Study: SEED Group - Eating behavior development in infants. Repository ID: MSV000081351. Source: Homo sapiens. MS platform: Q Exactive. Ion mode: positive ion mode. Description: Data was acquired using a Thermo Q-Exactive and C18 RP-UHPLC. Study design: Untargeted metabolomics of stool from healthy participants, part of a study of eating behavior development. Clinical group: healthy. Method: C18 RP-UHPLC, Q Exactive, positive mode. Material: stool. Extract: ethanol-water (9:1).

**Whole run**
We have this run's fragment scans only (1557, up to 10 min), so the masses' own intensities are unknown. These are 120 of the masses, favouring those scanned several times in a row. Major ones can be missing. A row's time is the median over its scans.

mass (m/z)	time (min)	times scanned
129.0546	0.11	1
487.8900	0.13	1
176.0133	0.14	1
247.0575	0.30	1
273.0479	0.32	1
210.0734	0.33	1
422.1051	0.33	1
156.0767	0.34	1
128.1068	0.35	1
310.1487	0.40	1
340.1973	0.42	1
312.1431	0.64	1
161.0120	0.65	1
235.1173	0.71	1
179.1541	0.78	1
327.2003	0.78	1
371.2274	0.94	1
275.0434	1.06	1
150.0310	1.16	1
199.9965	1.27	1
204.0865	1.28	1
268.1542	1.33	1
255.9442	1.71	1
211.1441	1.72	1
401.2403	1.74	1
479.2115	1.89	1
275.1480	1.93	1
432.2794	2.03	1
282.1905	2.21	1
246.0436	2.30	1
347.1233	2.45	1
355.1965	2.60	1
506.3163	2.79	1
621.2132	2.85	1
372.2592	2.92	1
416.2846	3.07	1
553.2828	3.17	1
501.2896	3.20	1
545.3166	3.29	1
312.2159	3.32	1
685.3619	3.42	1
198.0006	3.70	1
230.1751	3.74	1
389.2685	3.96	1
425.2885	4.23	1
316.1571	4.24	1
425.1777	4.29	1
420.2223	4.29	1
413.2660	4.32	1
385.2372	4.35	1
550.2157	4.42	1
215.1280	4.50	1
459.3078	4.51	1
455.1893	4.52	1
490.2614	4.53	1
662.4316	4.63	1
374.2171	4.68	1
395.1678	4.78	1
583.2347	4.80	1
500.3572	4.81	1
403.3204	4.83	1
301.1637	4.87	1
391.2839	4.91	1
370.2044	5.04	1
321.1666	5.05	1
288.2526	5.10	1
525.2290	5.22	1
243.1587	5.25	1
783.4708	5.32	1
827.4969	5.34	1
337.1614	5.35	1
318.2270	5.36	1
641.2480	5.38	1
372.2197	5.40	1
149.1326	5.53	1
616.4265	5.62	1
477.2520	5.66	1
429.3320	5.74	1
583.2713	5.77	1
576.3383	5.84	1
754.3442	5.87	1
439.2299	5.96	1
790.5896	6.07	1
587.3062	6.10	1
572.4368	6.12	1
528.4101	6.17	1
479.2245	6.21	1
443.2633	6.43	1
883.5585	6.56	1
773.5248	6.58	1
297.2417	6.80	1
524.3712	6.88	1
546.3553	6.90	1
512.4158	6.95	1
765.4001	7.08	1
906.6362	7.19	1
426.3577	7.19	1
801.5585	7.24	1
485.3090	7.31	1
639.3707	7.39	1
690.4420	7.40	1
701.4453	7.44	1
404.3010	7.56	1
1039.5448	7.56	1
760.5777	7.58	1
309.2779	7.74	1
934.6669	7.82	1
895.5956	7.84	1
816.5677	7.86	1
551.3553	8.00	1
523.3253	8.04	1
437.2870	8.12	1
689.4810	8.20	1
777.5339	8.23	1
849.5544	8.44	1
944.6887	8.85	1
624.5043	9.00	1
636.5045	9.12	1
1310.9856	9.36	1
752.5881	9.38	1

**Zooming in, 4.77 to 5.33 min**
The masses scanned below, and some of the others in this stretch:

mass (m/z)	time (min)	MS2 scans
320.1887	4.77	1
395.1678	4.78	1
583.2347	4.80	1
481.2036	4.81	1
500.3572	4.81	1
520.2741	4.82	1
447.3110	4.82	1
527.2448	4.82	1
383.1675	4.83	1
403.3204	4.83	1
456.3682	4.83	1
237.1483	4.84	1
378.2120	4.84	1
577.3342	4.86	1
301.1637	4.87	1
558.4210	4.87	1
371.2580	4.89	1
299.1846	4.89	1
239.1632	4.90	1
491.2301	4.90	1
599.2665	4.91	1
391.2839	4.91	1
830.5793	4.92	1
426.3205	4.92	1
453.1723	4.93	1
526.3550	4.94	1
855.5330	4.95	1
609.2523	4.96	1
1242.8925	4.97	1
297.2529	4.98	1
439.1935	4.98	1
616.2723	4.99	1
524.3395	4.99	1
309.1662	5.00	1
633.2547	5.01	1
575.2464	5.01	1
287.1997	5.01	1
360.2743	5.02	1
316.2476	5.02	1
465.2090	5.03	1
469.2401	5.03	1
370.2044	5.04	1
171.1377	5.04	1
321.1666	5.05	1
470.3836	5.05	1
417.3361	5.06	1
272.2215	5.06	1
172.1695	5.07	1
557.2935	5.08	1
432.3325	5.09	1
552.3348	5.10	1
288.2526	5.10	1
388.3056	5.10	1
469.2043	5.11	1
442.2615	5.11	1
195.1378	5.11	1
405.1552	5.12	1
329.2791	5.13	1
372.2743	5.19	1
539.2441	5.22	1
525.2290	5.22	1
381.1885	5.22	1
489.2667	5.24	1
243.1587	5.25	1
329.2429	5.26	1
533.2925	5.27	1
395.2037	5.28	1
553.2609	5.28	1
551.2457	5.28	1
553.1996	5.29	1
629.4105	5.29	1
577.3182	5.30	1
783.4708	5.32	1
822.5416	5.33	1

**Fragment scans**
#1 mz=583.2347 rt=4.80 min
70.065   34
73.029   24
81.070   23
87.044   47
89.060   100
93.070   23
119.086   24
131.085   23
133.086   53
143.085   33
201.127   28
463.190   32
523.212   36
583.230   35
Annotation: Mass differences fit C2H4O2 to 523.212. Fragments with one fitting formula: 143.085 C11H11+, 131.085 C10H11+, 119.086 C9H11+, 93.070 C7H9+, 89.060 C4H9O2+, 87.044 C4H7O2+, 81.070 C6H9+, 73.029 C3H5O2+, 70.065 C4H8N+. Commonly read as 89.060 (polyethylene glycol unit), 70.065 (proline immonium), though other structures fit. Ranked ion formulas (unconfirmed): C23H39N2O15+, score 0.50. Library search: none.

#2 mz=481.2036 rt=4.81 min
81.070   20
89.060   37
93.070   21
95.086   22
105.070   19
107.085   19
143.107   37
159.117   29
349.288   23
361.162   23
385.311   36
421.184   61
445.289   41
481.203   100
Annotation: C22H34NaO10+; most likely C22H34O10 as [M+Na]+. No structure assigned.
Assigned peaks:
  81.070 = C6H9+
  89.060 = C4H9O2+
  93.070 = C7H9+
  95.086 = C7H11+
  105.070 = C8H9+
  107.085 = C8H11+
  143.107 = C8H15O2+
  159.117 = C12H15+
  361.162 = C18H26NaO6+ (loss of C4H8O4)
  421.184 = C20H30NaO8+ (loss of C2H4O2)
  481.203 = C22H34NaO10+ (precursor)

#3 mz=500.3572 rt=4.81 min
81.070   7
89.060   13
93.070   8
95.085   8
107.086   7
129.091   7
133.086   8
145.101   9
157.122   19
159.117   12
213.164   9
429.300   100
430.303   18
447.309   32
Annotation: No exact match. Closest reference: trihydroxycholestanoic acid, CC(CCCC(C)C1CCC2C3C(O)CC4CC(O)CCC4(C)C3CC(O)C12C)C(=O)O ([M+NH4]+ 468.3684), shifted by +31.9898 (+O2). Formula C27H46O7, [M+NH4]+. Most simply two more oxygens, position undetermined. The link is tentative.
Assigned peaks:
  81.070 = C6H9+
  93.070 = C7H9+
  95.085 = C7H11+
  107.086 = C8H11+
  129.091 = C7H13O2+
  145.101 = C11H13+
  159.117 = C12H15+
  213.164 = C16H21+
  429.300 = C27H41O4+
  447.309 = C27H43O5+ (loss of 2 H2O + NH3)

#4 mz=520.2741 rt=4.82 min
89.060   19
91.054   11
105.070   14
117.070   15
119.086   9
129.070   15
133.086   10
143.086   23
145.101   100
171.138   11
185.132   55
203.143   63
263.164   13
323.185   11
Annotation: C24H42NO11+; most likely C24H38O11 as [M+NH4]+. No structure assigned.
Assigned peaks:
  89.060 = C4H9O2+
  91.054 = C7H7+
  105.070 = C8H9+
  117.070 = C9H9+
  119.086 = C9H11+
  129.070 = C10H9+
  143.086 = C11H11+
  145.101 = C11H13+
  171.138 = C10H19O2+
  185.132 = C14H17+
  203.143 = C14H19O+
  263.164 = C16H23O3+
  323.185 = C18H27O5+ (loss of C6H15NO6)

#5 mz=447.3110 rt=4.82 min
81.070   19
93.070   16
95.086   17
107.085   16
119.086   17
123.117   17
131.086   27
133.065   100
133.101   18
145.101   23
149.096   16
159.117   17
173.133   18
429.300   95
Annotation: Comes out with scan 3, and the two masses fit one molecule, C27H46O7, as [M+NH4]+ there and [M+H-2H2O]+ here. The ion is then C27H43O5+.
Assigned peaks:
  81.070 = C6H9+
  93.070 = C7H9+
  95.086 = C7H11+
  107.085 = C8H11+
  119.086 = C9H11+
  123.117 = C9H15+
  131.086 = C10H11+
  133.065 = C9H9O+
  145.101 = C11H13+
  149.096 = C10H13O+
  159.117 = C12H15+
  173.133 = C13H17+
  429.300 = C27H41O4+ (loss of H2O)

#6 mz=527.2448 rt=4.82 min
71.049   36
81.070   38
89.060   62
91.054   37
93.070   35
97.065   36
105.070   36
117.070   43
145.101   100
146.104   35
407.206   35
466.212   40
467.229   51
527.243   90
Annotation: Fragments with one fitting formula: 145.101 C11H13+, 117.070 C9H9+, 105.070 C8H9+, 97.065 C6H9O+, 93.070 C7H9+, 91.054 C7H7+, 89.060 C4H9O2+, 81.070 C6H9+, 71.049 C4H7O+. Commonly read as 91.054 (benzyl or tropylium), 89.060 (polyethylene glycol unit), though other structures fit. No confident formula. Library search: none.

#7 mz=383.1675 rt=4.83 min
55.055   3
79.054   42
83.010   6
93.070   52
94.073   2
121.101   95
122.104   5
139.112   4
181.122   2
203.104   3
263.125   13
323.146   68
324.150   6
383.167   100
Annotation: C17H28NaO8+; most likely C17H28O8 as [M+Na]+. No structure assigned. Class: Carboxylic acids and derivatives.
Candidates for C17H28O8 [M+Na]+, with the chance of each:
  4,6,8-triacetyloxynonan-2-yl acetate, CC(=O)OC(C)CC(CC(CC(C)OC(C)=O)OC(C)=O)OC(C)=O 0.06
  [(2R,3R,4R,5S)-3,4,5-triacetyloxynonan-2-yl] acetate, CCCCC(OC(C)=O)C(OC(C)=O)C(OC(C)=O)C(C)OC(C)=O 0.04
  none of these 0.90
Assigned peaks:
  79.054 = C6H7+
  83.010 = C2H4NaO2+
  93.070 = C7H9+
  121.101 = C9H13+
  263.125 = C13H20NaO4+ (loss of C4H8O4)
  323.146 = C15H24NaO6+ (loss of C2H4O2)
  383.167 = C17H28NaO8+ (precursor)

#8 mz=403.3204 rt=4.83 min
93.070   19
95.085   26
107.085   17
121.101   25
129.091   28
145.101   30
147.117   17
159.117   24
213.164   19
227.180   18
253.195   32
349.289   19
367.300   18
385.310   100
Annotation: The ion is C26H43O3+. Class: Steroids and steroid derivatives.
Assigned peaks:
  93.070 = C7H9+
  95.085 = C7H11+
  107.085 = C8H11+
  121.101 = C9H13+
  129.091 = C7H13O2+
  145.101 = C11H13+
  147.117 = C11H15+
  159.117 = C12H15+
  213.164 = C16H21+ (loss of C10H22O3)
  227.180 = C17H23+ (loss of C9H20O3)
  349.289 = C26H37+ (loss of 3 H2O)
  367.300 = C26H39O+ (loss of 2 H2O)
  385.310 = C26H41O2+ (loss of H2O)

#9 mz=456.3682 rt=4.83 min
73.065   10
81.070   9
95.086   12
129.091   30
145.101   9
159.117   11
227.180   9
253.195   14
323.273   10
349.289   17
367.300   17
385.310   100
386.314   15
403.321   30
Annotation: [M+NH4]+ of C26H46O5; a weak lead is CC(O)C(O)CCC(C)C1CCC2C3C(O)CC4CC(O)CCC4(C)C3CC(O)C12C or something close to it. Class: Steroids and steroid derivatives.
Candidates for C26H46O5 [M+NH4]+, with the chance of each:
  CC(O)C(O)CCC(C)C1CCC2C3C(O)CC4CC(O)CCC4(C)C3CC(O)C12C 0.22
  CC(CCC(O)CCO)C1CCC2C3C(O)CC4CC(O)CCC4(C)C3CC(O)C12C 0.13
  none of these 0.65
Assigned peaks:
  73.065 = C4H9O+
  81.070 = C6H9+
  95.086 = C7H11+
  129.091 = C7H13O2+
  145.101 = C11H13+
  159.117 = C12H15+
  227.180 = C17H23+
  323.273 = C24H35+
  367.300 = C26H39O+
  385.310 = C26H41O2+
  403.321 = C26H43O3+ (loss of 2 H2O + NH3)

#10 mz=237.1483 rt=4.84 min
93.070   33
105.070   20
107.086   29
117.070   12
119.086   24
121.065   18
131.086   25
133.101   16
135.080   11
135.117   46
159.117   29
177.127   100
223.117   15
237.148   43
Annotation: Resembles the [M+H]+ spectrum of Jasmonic acid (CCC=CCC1C(=O)CCC1CC(=O)O, m/z 211.1329); the precursor differs by +C2H2. Likely C14H20O3, observed as [M+H]+. The scaffold is a hypothesis.
Assigned peaks:
  93.070 = C7H9+ (loss of C7H12O3)
  105.070 = C8H9+ (loss of C6H12O3)
  107.086 = C8H11+ (loss of C6H10O3)
  117.070 = C9H9+ (loss of C5H12O3)
  119.086 = C9H11+ (loss of C5H10O3)
  121.065 = C8H9O+ (loss of C6H12O2)
  131.086 = C10H11+ (loss of C4H10O3)
  135.080 = C9H11O+ (loss of C5H10O2)
  135.117 = C10H15+ (loss of C4H6O3)
  159.117 = C12H15+ (loss of C2H6O3)
  177.127 = C12H17O+ (loss of C2H4O2)
  237.148 = C14H21O3+ (precursor)

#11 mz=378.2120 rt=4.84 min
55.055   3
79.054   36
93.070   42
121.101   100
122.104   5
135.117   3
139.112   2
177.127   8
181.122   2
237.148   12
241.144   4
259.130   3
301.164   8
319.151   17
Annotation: Comes out with scan 7, and the two masses fit one molecule, C17H28O8, as [M+Na]+ there and [M+NH4]+ here. The ion is then C17H32NO8+.
Candidates for C17H28O8 [M+NH4]+, with the chance of each:
  4,6,8-triacetyloxynonan-2-yl acetate, CC(=O)OC(C)CC(CC(CC(C)OC(C)=O)OC(C)=O)OC(C)=O 0.21
  [5-acetyloxy-3,3-bis(2-acetyloxyethyl)pentyl] acetate, CC(=O)OCCC(CCOC(C)=O)(CCOC(C)=O)CCOC(C)=O 0.14
  [(2R,3R,4R,5S)-3,4,5-triacetyloxynonan-2-yl] acetate, CCCCC(OC(C)=O)C(OC(C)=O)C(OC(C)=O)C(C)OC(C)=O 0.06
  none of these 0.59
Assigned peaks:
  79.054 = C6H7+
  93.070 = C7H9+
  121.101 = C9H13+
  177.127 = C12H17O+
  237.148 = C14H21O3+
  241.144 = C13H21O4+ (loss of C4H11NO4)
  301.164 = C15H25O6+ (loss of C2H7NO2)

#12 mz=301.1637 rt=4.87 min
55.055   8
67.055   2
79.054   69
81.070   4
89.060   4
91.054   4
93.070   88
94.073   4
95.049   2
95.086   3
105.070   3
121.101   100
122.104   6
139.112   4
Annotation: C15H25O6+; most likely C15H24O6 as [M+H]+. No structure assigned.
Assigned peaks:
  55.055 = C4H7+
  79.054 = C6H7+
  93.070 = C7H9+
  121.101 = C9H13+ (loss of C6H12O6)
  139.112 = C9H15O+ (loss of C6H10O5)

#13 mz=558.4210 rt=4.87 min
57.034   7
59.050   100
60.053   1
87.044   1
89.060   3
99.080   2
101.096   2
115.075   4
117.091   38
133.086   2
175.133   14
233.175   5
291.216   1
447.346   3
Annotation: Best structure, with high confidence: PPG (9), CC(O)COC(C)COC(C)COC(C)COC(C)COC(C)COC(C)COC(C)COC(C)CO (C27H56O10, [M+NH4]+). Class: Organooxygen compounds.
Candidates for C27H56O10 [M+NH4]+, with the chance of each:
  PPG (9), CC(O)COC(C)COC(C)COC(C)COC(C)COC(C)COC(C)COC(C)COC(C)CO 0.97
  none of these 0.03
Assigned peaks:
  57.034 = C3H5O+
  59.050 = C3H7O+
  117.091 = C6H13O2+
  175.133 = C9H19O3+
  233.175 = C12H25O4+

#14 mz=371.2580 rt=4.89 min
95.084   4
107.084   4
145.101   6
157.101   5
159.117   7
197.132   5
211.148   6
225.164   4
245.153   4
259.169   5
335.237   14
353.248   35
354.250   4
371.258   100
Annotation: The ion is C24H35O3+. Class: Steroids and steroid derivatives.
Assigned peaks:
  145.101 = C11H13+
  157.101 = C12H13+
  159.117 = C12H15+
  197.132 = C15H17+ (loss of C9H18O3)
  211.148 = C16H19+ (loss of C8H16O3)
  225.164 = C17H21+ (loss of C7H14O3)
  245.153 = C16H21O2+ (loss of C8H14O)
  259.169 = C17H23O2+ (loss of C7H12O)
  335.237 = C24H31O+ (loss of 2 H2O)
  353.248 = C24H33O2+ (loss of H2O)
  371.258 = C24H35O3+ (precursor)

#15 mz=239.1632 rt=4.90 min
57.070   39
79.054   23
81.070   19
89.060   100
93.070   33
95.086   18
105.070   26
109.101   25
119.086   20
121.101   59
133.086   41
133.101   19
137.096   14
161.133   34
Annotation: C14H23O3+; most likely C14H22O3 as [M+H]+. No structure assigned.
Assigned peaks:
  57.070 = C4H9+ (loss of C10H14O3)
  79.054 = C6H7+ (loss of C8H16O3)
  81.070 = C6H9+ (loss of C8H14O3)
  93.070 = C7H9+ (loss of C7H14O3)
  95.086 = C7H11+ (loss of C7H12O3)
  105.070 = C8H9+ (loss of C6H14O3)
  109.101 = C8H13+ (loss of C6H10O3)
  119.086 = C9H11+ (loss of C5H12O3)
  121.101 = C9H13+ (loss of C5H10O3)
  137.096 = C9H13O+ (loss of C5H10O2)
  161.133 = C12H17+ (loss of C2H6O3)

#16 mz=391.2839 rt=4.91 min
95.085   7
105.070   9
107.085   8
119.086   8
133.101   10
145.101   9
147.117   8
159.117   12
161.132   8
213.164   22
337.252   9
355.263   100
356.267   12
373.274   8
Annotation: [M+H-H2O]+ of cholic acid (C24H40O5); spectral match. CC(CCC(=O)O)C1CCC2C3C(O)CC4CC(O)CCC4(C)C3CC(O)C12C The isomer 1,3,12-Trihydroxycholan-24-oic acid (CC(CCC(=O)O)C1CCC2C3CCC4CC(O)CC(O)C4(C)C3CC(O)C12C) fits about as well. (Steroids and steroid derivatives).
Assigned peaks:
  95.085 = C7H11+
  105.070 = C8H9+
  107.085 = C8H11+
  119.086 = C9H11+
  145.101 = C11H13+
  147.117 = C11H15+
  159.117 = C12H15+
  161.132 = C12H17+
  213.164 = C16H21+ (loss of C8H18O4)
  337.252 = C24H33O+ (loss of 3 H2O)
  355.263 = C24H35O2+ (loss of 2 H2O)

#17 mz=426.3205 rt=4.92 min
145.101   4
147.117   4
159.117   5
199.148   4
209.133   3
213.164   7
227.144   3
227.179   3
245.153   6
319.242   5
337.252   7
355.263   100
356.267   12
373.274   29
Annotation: Putatively cholic acid (C24H40O5, [M+NH4]+): CC(CCC(=O)O)C1CCC2C3C(O)CC4CC(O)CCC4(C)C3CC(O)C12C. Class: Steroids and steroid derivatives.
Assigned peaks:
  145.101 = C11H13+
  147.117 = C11H15+
  159.117 = C12H15+
  199.148 = C15H19+
  209.133 = C16H17+
  213.164 = C16H21+
  227.144 = C16H19O+
  227.179 = C17H23+
  337.252 = C24H33O+
  355.263 = C24H35O2+
  373.274 = C24H37O3+ (loss of 2 H2O + NH3)

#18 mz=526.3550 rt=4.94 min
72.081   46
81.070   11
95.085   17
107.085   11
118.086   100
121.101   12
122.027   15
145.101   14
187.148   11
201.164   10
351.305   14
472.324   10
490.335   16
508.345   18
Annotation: C29H52NO5S+; most likely C29H51NO5S as [M+H]+. No structure assigned. Class: Steroids and steroid derivatives.
Assigned peaks:
  72.081 = C4H10N+
  81.070 = C6H9+
  95.085 = C7H11+
  107.085 = C8H11+
  118.086 = C5H12NO2+
  121.101 = C9H13+
  122.027 = C3H8NO2S+
  145.101 = C11H13+
  187.148 = C14H19+
  201.164 = C15H21+
  351.305 = C26H39+
  472.324 = C29H46NO2S+ (loss of 3 H2O)
  490.335 = C29H48NO3S+ (loss of 2 H2O)
  508.345 = C29H50NO4S+ (loss of H2O)

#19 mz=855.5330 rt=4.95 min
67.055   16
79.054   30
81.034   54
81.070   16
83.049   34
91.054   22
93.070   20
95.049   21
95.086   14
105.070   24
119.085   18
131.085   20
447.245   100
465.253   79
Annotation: The ion is C48H80KO10+. This ion alone may not settle the call.
Assigned peaks:
  67.055 = C5H7+
  79.054 = C6H7+
  81.034 = C5H5O+
  81.070 = C6H9+
  83.049 = C5H7O+
  91.054 = C7H7+
  93.070 = C7H9+
  95.049 = C6H7O+
  95.086 = C7H11+
  105.070 = C8H9+
  119.085 = C9H11+
  131.085 = C10H11+
  447.245 = C31H36K+

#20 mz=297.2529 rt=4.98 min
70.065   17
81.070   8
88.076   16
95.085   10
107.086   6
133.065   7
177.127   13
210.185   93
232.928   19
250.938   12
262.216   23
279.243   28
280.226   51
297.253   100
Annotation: The ion is C17H33N2O2+.
Assigned peaks:
  70.065 = C4H8N+
  81.070 = C6H9+
  88.076 = C4H10NO+
  95.085 = C7H11+
  107.086 = C8H11+ (loss of C9H22N2O2)
  133.065 = C9H9O+
  210.185 = C13H24NO+ (loss of C4H9NO)
  262.216 = C17H28NO+ (loss of H2O + NH3)
  279.243 = C17H31N2O+ (loss of H2O)
  280.226 = C17H30NO2+ (loss of NH3)
  297.253 = C17H33N2O2+ (precursor)

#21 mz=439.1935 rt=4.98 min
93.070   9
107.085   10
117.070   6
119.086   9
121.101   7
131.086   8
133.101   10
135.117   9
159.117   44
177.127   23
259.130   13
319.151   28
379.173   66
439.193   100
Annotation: C20H32NaO9+; most likely C20H32O9 as [M+Na]+. No structure assigned. Class: Carboxylic acids and derivatives.
Assigned peaks:
  93.070 = C7H9+
  107.085 = C8H11+
  117.070 = C9H9+
  119.086 = C9H11+
  121.101 = C9H13+
  131.086 = C10H11+
  135.117 = C10H15+
  159.117 = C12H15+
  177.127 = C12H17O+
  259.130 = C14H20NaO3+ (loss of C6H12O6)
  319.151 = C16H24NaO5+ (loss of C4H8O4)
  379.173 = C18H28NaO7+ (loss of C2H4O2)
  439.193 = C20H32NaO9+ (precursor)

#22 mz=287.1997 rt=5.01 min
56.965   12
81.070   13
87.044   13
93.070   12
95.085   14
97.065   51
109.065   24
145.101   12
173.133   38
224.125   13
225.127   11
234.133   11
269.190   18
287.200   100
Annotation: The ion is C19H27O2+. Class: Steroids and steroid derivatives.
Assigned peaks:
  81.070 = C6H9+
  87.044 = C4H7O2+
  93.070 = C7H9+ (loss of C12H18O2)
  95.085 = C7H11+ (loss of C12H16O2)
  97.065 = C6H9O+ (loss of C13H18O)
  109.065 = C7H9O+ (loss of C12H18O)
  145.101 = C11H13+ (loss of C8H14O2)
  173.133 = C13H17+ (loss of C6H10O2)
  225.127 = C16H17O+
  269.190 = C19H25O+ (loss of H2O)
  287.200 = C19H27O2+ (precursor)

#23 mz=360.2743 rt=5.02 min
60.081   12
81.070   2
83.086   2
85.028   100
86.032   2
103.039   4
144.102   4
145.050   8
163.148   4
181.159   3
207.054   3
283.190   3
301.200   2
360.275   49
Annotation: Fragments are those of a acylcarnitine. Mass fits CAR 12:0;O, C19H37NO5, as [M+H]+.
Assigned peaks:
  60.081 = C3H10N+
  85.028 = C4H5O2+
  145.050 = C6H9O4+
  360.275 = C19H38NO5+ (precursor)

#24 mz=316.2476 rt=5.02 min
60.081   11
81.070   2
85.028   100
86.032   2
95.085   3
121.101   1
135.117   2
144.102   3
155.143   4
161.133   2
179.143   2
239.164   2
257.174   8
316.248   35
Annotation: C17H33NO4, seen as [M+H]+: CAR 10:0. (acylcarnitine).
Assigned peaks:
  60.081 = C3H10N+
  81.070 = C6H9+
  85.028 = C4H5O2+
  95.085 = C7H11+
  144.102 = C7H14NO2+ (loss of C10H20O2)
  155.143 = C10H19O+ (loss of C7H15NO3)
  257.174 = C14H25O4+ (loss of C3H9N)
  316.248 = C17H34NO4+ (precursor)

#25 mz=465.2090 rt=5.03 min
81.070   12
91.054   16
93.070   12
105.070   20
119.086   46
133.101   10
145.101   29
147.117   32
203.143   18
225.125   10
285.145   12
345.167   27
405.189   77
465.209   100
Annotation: C22H34NaO9+; most likely C22H34O9 as [M+Na]+. No structure assigned.
Assigned peaks:
  81.070 = C6H9+
  91.054 = C7H7+
  93.070 = C7H9+
  105.070 = C8H9+
  119.086 = C9H11+
  145.101 = C11H13+
  147.117 = C11H15+
  203.143 = C14H19O+
  225.125 = C14H18NaO+
  285.145 = C16H22NaO3+ (loss of C6H12O6)
  345.167 = C18H26NaO5+ (loss of C4H8O4)
  405.189 = C20H30NaO7+ (loss of C2H4O2)
  465.209 = C22H34NaO9+ (precursor)

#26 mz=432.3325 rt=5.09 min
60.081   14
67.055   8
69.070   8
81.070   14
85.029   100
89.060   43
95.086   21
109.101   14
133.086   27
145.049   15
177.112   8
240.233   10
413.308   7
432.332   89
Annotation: [M+H]+ of CAR 16:0;O2, C23H45NO6 (rule-based lipid annotation).
Assigned peaks:
  60.081 = C3H10N+
  67.055 = C5H7+
  69.070 = C5H9+
  81.070 = C6H9+
  85.029 = C4H5O2+
  95.086 = C7H11+
  109.101 = C8H13+
  145.049 = C6H9O4+
  240.233 = C15H30NO+ (loss of C8H16O5)
  432.332 = C23H46NO6+ (precursor)

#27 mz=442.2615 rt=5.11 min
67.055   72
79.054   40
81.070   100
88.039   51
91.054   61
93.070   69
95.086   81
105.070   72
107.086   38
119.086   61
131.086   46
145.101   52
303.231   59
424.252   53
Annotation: C23H40NO5S+; most likely C23H39NO5S as [M+H]+. No structure assigned.
Assigned peaks:
  67.055 = C5H7+
  79.054 = C6H7+
  81.070 = C6H9+
  88.039 = C3H6NO2+
  91.054 = C7H7+
  93.070 = C7H9+
  95.086 = C7H11+
  105.070 = C8H9+
  107.086 = C8H11+
  119.086 = C9H11+
  131.086 = C10H11+
  145.101 = C11H13+
  303.231 = C20H31O2+ (loss of C3H9NO3S)
  424.252 = C23H38NO4S+ (loss of H2O)

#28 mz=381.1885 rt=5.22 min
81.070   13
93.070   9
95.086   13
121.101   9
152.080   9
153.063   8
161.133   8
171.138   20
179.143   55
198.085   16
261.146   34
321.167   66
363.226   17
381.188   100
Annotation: C18H30NaO7+; most likely C18H30O7 as [M+Na]+. No structure assigned.
Assigned peaks:
  81.070 = C6H9+
  93.070 = C7H9+
  95.086 = C7H11+
  121.101 = C9H13+
  161.133 = C12H17+
  171.138 = C10H19O2+
  179.143 = C12H19O+
  261.146 = C14H22NaO3+ (loss of C4H8O4)
  321.167 = C16H26NaO5+ (loss of C2H4O2)
  381.188 = C18H30NaO7+ (precursor)

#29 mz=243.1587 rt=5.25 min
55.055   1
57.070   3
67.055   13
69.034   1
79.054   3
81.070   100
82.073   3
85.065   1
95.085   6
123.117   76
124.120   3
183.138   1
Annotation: C13H23O4+; most likely C13H22O4 as [M+H]+. No structure assigned.
Assigned peaks:
  67.055 = C5H7+ (loss of C8H16O4)
  81.070 = C6H9+ (loss of C7H14O4)
  95.085 = C7H11+ (loss of C6H12O4)
  123.117 = C9H15+ (loss of C4H8O4)

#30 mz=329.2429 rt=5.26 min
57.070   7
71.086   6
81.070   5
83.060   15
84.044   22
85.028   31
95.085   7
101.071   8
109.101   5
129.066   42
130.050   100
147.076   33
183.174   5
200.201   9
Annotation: Level 2: C17H32N2O4 | [M+H]+ | CCCCCCCCCCCC(=O)NC(CCC(N)=O)C(=O)O Chain isomers are possible.
Assigned peaks:
  57.070 = C4H9+
  71.086 = C5H11+
  81.070 = C6H9+
  83.060 = C4H7N2+
  84.044 = C4H6NO+
  95.085 = C7H11+
  101.071 = C4H9N2O+
  109.101 = C8H13+
  129.066 = C5H9N2O2+
  130.050 = C5H8NO3+ (loss of C12H25NO)
  147.076 = C5H11N2O3+ (loss of C12H22O)
  183.174 = C12H23O+ (loss of C5H10N2O3)
  200.201 = C12H26NO+ (loss of C5H7NO3)

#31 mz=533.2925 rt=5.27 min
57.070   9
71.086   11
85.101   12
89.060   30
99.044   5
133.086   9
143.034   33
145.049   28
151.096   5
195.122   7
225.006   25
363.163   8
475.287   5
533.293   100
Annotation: C24H46NaO11+; most likely C24H46O11 as [M+Na]+. No structure assigned.
Candidates for C24H46O11 [M+Na]+, with the chance of each:
  CCCCCCCC(=O)OCCOCCOCCOCCOCCOCCOCCOCC(=O)O 0.26
  CCCCC(CC)C(=O)OCCOCCOCCOCCOCCOCCOCCOCC(=O)O 0.14
  none of these 0.60
Assigned peaks:
  57.070 = C4H9+
  71.086 = C5H11+
  85.101 = C6H13+
  89.060 = C4H9O2+
  99.044 = C5H7O2+
  143.034 = C6H7O4+
  145.049 = C6H9O4+
  151.096 = C6H15O4+
  195.122 = C8H19O5+
  363.163 = C14H28NaO9+ (loss of C10H18O2)
  475.287 = C22H44NaO9+ (loss of C2H2O2)
  533.293 = C24H46NaO11+ (precursor)

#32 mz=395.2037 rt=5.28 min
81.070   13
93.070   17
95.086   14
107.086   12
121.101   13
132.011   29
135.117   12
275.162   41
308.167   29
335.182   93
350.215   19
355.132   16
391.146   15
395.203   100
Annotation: C19H32NaO7+; most likely C19H32O7 as [M+Na]+. No structure assigned.
Assigned peaks:
  81.070 = C6H9+
  93.070 = C7H9+
  95.086 = C7H11+
  107.086 = C8H11+
  121.101 = C9H13+
  135.117 = C10H15+
  275.162 = C15H24NaO3+ (loss of C4H8O4)
  335.182 = C17H28NaO5+ (loss of C2H4O2)
  395.203 = C19H32NaO7+ (precursor)

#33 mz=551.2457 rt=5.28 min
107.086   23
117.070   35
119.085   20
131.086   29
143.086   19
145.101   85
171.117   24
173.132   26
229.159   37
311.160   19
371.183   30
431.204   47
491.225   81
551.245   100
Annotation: C26H40NaO11+; most likely C26H40O11 as [M+Na]+. No structure assigned.
Assigned peaks:
  107.086 = C8H11+
  117.070 = C9H9+
  119.085 = C9H11+
  131.086 = C10H11+
  143.086 = C11H11+
  145.101 = C11H13+
  171.117 = C13H15+
  173.132 = C13H17+
  229.159 = C16H21O+
  311.160 = C18H24NaO3+
  371.183 = C20H28NaO5+ (loss of C6H12O6)
  431.204 = C22H32NaO7+ (loss of C4H8O4)
  491.225 = C24H36NaO9+ (loss of C2H4O2)
  551.245 = C26H40NaO11+ (precursor)

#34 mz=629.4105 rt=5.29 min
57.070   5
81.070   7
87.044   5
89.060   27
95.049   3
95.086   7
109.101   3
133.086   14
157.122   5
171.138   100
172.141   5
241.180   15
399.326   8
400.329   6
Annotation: C30H61O13+; most likely C30H60O13 as [M+H]+. No structure assigned. Class: Fatty Acyls.
Candidates for C30H60O13 [M+H]+, with the chance of each:
  CCCCCCCC(=O)OCCOCCOCCOCCOCCOCCOCCOCCOCCOCCOCCO 0.44
  CCCCC(CC)C(=O)OCCOCCOCCOCCOCCOCCOCCOCCOCCOCCOCCO 0.12
  none of these 0.44
Assigned peaks:
  57.070 = C4H9+
  81.070 = C6H9+
  87.044 = C4H7O2+
  89.060 = C4H9O2+
  95.086 = C7H11+
  157.122 = C9H17O2+
  171.138 = C10H19O2+
  241.180 = C14H25O3+

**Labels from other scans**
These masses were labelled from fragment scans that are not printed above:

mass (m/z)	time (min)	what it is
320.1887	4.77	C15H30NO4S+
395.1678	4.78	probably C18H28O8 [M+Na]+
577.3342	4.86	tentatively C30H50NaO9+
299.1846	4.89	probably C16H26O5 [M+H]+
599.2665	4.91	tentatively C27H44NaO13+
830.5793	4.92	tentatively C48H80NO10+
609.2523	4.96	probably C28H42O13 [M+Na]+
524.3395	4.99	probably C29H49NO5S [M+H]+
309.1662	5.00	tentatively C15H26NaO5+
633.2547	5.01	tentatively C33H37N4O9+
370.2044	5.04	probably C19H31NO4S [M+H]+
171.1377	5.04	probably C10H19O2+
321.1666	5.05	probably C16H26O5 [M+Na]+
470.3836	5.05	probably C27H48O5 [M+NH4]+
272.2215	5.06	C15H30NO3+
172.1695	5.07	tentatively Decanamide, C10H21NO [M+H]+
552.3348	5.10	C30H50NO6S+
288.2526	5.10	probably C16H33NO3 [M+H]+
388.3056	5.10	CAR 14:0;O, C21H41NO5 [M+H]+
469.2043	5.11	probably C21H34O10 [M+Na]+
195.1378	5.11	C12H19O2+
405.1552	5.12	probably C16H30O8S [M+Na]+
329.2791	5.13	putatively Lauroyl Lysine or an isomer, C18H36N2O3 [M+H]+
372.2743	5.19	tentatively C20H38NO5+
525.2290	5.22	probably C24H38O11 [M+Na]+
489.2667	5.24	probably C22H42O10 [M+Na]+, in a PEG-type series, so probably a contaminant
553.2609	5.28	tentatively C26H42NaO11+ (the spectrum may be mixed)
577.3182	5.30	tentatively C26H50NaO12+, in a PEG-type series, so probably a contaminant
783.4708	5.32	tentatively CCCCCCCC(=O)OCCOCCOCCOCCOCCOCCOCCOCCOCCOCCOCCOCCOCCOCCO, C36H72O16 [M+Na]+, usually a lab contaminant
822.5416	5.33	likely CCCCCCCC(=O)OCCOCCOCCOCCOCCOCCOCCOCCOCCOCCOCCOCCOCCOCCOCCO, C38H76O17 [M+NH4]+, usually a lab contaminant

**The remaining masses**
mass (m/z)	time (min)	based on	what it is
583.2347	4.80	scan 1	unknown
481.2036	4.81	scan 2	probably C22H34O10 [M+Na]+
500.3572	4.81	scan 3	probably C27H46O7 [M+NH4]+
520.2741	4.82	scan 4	probably C24H38O11 [M+NH4]+
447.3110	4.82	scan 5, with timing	probably [M+H-2H2O]+ of the molecule that gives 500.3572 (C27H46O7)
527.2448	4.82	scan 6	unknown
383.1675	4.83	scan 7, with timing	probably [M+Na]+ of the molecule that gives 378.2120 (C17H28O8)
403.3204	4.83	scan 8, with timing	probably [M+H-2H2O]+ of the molecule that gives 456.3682 (C26H46O5)
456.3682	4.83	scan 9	tentatively CC(O)C(O)CCC(C)C1CCC2C3C(O)CC4CC(O)CCC4(C)C3CC(O)C12C or an isomer, C26H46O5 [M+NH4]+
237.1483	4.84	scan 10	probably C14H20O3 [M+H]+
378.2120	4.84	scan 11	probably C17H28O8 [M+NH4]+
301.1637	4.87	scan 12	probably C15H24O6 [M+H]+
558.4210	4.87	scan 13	PPG (9), C27H56O10 [M+NH4]+, usually a lab contaminant
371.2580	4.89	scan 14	C24H35O3+
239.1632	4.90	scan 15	probably C14H22O3 [M+H]+
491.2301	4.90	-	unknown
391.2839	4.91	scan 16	putatively cholic acid or an isomer, C24H40O5 [M+H-H2O]+
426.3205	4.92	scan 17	putatively cholic acid, C24H40O5 [M+NH4]+
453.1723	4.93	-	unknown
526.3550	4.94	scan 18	probably C29H51NO5S [M+H]+
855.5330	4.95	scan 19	probably C48H80KO10+
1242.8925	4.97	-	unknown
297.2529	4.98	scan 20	C17H33N2O2+
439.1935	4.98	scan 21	probably C20H32O9 [M+Na]+
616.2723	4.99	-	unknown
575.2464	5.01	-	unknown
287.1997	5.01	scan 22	C19H27O2+
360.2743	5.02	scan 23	CAR 12:0;O, C19H37NO5 [M+H]+
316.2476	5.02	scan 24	putatively CAR 10:0, C17H33NO4 [M+H]+
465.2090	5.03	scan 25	probably C22H34O9 [M+Na]+
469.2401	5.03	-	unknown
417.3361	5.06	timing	probably [M+H-2H2O]+ of the molecule that gives 470.3836 (C27H48O5)
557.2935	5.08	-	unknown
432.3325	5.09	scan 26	CAR 16:0;O2, C23H45NO6 [M+H]+
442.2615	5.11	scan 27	probably C23H39NO5S [M+H]+
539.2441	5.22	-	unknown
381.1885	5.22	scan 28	probably C18H30O7 [M+Na]+
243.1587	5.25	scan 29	probably C13H22O4 [M+H]+
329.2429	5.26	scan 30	putatively CCCCCCCCCCCC(=O)NC(CCC(N)=O)C(=O)O or an isomer, C17H32N2O4 [M+H]+
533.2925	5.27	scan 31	probably C24H46O11 [M+Na]+, in a PEG-type series, so probably a contaminant
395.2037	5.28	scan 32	probably C19H32O7 [M+Na]+
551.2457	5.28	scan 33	probably C26H40O11 [M+Na]+
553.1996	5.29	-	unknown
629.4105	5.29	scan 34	probably C30H60O13 [M+H]+

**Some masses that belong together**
- At 4.81 min, 2 masses probably come from one molecule, C27H46O7: 500.3572 [M+NH4]+ and 447.3110 [M+H-2H2O]+.
- At 4.83 min, 2 masses probably come from one molecule, tentatively CC(O)C(O)CCC(C)C1CCC2C3C(O)CC4CC(O)CCC4(C)C3CC(O)C12C or an isomer (C26H46O5): 456.3682 [M+NH4]+ and 403.3204 [M+H-2H2O]+.
- At 4.84 min, 2 masses probably come from one molecule, C17H28O8: 378.2120 [M+NH4]+ and 383.1675 [M+Na]+.
- At 5.05 min, 2 masses probably come from one molecule, C27H48O5: 470.3836 [M+NH4]+ and 417.3361 [M+H-2H2O]+.